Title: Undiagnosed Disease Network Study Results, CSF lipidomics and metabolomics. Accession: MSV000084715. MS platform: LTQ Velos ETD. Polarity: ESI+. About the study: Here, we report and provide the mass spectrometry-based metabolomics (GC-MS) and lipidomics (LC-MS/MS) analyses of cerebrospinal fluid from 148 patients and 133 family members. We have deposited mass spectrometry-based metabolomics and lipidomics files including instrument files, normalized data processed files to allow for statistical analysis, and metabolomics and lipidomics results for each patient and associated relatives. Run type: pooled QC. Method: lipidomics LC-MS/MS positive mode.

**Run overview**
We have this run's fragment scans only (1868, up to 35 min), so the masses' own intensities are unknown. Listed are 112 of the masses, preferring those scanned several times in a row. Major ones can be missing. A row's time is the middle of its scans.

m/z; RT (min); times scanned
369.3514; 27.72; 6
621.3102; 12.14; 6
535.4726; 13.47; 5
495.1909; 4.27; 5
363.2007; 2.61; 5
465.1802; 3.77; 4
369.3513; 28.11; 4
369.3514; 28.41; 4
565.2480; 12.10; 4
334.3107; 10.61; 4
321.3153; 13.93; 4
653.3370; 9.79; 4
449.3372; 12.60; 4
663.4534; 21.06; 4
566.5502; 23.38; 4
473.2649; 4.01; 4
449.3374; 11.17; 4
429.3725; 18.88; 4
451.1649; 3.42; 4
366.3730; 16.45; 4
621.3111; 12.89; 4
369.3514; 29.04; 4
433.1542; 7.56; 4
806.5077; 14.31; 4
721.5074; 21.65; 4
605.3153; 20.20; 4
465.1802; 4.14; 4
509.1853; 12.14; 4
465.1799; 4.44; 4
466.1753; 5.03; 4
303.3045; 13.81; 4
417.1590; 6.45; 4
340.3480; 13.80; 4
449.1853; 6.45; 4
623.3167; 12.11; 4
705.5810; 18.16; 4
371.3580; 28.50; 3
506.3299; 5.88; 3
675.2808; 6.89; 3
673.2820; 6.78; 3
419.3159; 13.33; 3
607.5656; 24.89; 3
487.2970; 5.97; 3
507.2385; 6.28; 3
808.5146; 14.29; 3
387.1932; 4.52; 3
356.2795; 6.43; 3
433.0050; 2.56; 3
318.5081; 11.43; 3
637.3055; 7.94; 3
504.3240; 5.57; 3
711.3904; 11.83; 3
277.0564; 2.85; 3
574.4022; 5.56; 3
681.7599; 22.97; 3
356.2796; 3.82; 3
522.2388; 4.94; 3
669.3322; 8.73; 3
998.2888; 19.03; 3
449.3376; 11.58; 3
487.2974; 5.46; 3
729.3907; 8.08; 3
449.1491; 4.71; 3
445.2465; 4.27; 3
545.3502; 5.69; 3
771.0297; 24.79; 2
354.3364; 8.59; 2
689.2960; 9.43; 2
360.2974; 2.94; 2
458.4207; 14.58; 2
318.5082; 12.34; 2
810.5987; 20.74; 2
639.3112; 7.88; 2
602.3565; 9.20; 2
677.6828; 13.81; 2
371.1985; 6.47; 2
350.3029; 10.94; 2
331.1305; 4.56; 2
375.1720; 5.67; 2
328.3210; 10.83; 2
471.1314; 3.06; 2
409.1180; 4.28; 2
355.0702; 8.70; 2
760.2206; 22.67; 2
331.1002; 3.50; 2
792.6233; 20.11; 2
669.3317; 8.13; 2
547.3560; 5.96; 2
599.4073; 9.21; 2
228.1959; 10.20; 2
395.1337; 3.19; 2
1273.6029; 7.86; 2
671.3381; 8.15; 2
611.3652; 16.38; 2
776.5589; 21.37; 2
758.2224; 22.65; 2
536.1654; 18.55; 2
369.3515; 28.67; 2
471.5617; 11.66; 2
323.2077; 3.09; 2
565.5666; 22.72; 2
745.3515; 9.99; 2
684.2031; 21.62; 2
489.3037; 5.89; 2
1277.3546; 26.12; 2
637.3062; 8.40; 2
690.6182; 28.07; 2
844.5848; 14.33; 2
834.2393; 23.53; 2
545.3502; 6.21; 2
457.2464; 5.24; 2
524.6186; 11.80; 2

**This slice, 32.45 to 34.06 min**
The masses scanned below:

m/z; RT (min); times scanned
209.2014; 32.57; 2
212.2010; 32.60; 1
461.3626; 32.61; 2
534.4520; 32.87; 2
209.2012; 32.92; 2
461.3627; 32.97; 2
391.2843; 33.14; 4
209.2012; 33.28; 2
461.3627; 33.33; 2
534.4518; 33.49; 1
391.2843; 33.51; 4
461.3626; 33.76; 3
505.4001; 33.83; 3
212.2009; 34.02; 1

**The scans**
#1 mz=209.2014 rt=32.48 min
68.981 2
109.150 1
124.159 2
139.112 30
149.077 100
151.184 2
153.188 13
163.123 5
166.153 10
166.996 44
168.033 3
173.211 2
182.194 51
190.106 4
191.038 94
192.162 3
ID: Tentative composition C13H25N2+. This scan alone may not settle the call. Some main peaks are unassigned, so the spectrum may be mixed.

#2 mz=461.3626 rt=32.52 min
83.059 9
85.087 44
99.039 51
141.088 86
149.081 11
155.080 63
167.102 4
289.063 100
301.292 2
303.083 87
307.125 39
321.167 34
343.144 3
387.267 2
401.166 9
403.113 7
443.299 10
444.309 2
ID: Tentative composition C29H49O4+. Another ion of the same compound would help confirm this. Some main peaks are unassigned, so the spectrum may be mixed.

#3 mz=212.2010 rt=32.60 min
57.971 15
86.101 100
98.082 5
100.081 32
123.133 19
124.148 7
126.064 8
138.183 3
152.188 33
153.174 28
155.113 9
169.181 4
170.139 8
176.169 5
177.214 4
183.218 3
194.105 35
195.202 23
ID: Tentative composition C13H26NO+. Some main peaks are unassigned, so the spectrum may be mixed.

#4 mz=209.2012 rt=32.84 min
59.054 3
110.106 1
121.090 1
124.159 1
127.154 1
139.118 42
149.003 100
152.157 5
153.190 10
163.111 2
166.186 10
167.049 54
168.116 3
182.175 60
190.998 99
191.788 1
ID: Ion formula C13H25N2+; adduct and structure open. This scan alone may not settle the call. Some main peaks are unassigned, so the spectrum may be mixed.

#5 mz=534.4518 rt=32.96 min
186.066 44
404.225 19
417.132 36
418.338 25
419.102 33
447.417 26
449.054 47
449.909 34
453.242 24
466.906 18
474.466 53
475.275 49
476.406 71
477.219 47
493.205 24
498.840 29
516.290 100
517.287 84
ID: Tentative composition C33H60NO4+. This scan alone may not settle the call.

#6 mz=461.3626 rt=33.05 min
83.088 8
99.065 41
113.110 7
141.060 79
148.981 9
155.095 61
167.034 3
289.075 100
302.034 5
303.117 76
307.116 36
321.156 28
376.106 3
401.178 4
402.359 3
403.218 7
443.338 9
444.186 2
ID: Tentative composition C29H49O4+. Another ion of the same compound would help confirm this. Some main peaks are unassigned, so the spectrum may be mixed.

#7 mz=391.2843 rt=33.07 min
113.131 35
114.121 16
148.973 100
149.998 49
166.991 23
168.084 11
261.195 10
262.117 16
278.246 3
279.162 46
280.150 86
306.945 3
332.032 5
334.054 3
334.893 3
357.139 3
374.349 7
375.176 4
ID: Tentative composition C24H39O4+. Some main peaks are unassigned, so the spectrum may be mixed.

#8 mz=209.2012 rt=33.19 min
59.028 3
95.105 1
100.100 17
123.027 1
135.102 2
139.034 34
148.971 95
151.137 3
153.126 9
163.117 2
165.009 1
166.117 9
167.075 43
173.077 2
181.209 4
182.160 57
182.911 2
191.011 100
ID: Reads as siloxane background ion. This scan alone may not settle the call.

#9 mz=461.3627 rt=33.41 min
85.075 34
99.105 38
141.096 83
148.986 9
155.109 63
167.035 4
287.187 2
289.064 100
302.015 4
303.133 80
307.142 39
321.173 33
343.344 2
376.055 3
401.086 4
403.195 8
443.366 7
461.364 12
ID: Tentative composition C29H49O4+. Another ion of the same compound would help confirm this. Some main peaks are unassigned, so the spectrum may be mixed.

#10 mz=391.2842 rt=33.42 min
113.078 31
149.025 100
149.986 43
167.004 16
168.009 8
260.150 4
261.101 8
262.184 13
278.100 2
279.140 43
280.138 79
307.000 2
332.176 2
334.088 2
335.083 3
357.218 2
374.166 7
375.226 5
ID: Tentative composition C24H39O4+. Some main peaks are unassigned, so the spectrum may be mixed.

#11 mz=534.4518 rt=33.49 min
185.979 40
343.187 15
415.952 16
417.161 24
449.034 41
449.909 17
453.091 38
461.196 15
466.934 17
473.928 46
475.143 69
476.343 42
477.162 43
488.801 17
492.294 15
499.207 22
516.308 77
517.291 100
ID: Tentative composition C33H60NO4+. This scan alone may not settle the call.

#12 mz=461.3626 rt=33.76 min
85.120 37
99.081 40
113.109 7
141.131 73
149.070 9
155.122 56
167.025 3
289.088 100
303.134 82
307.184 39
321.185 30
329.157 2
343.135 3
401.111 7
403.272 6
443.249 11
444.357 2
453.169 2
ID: Tentative composition C29H49O4+. Another ion of the same compound would help confirm this. Some main peaks are unassigned, so the spectrum may be mixed.

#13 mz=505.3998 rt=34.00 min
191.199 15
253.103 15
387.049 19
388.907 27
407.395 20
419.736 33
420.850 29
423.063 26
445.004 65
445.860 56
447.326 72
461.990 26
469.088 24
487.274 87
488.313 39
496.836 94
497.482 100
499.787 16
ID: Tentative composition C30H53N2O4+. This scan alone may not settle the call.

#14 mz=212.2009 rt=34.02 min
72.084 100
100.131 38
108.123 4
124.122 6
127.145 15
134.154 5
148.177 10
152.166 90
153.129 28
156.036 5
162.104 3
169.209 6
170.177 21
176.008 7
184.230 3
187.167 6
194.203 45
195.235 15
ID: Tentative composition C13H26NO+. This scan alone may not settle the call. Some main peaks are unassigned, so the spectrum may be mixed.

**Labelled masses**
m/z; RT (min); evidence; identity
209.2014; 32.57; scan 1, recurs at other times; tentatively C13H25N2+ (the spectrum may be mixed) (perhaps background, or a peak's tail)
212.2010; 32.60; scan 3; tentatively C13H26NO+ (the spectrum may be mixed)
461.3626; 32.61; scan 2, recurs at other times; tentatively C29H49O4+ (the spectrum may be mixed) (perhaps background, or a peak's tail)
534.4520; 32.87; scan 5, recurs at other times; tentatively C33H60NO4+ (perhaps background, or a peak's tail)
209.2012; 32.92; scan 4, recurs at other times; probably C13H25N2+ (the spectrum may be mixed) (perhaps background, or a peak's tail)
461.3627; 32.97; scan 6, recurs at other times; tentatively C29H49O4+ (the spectrum may be mixed) (perhaps background, or a peak's tail)
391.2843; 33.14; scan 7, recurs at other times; tentatively C24H39O4+ (the spectrum may be mixed) (perhaps background, or a peak's tail)
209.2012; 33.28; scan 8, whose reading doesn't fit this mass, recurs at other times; unlabelled (perhaps background, or a peak's tail)
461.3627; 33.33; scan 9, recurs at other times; tentatively C29H49O4+ (the spectrum may be mixed) (perhaps background, or a peak's tail)
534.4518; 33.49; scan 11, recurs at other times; tentatively C33H60NO4+ (perhaps background, or a peak's tail)
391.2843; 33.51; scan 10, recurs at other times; tentatively C24H39O4+ (the spectrum may be mixed) (perhaps background, or a peak's tail)
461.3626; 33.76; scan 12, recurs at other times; tentatively C29H49O4+ (the spectrum may be mixed) (perhaps background, or a peak's tail)
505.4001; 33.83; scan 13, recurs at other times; tentatively C30H53N2O4+ (perhaps background, or a peak's tail)
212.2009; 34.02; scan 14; tentatively C13H26NO+ (the spectrum may be mixed)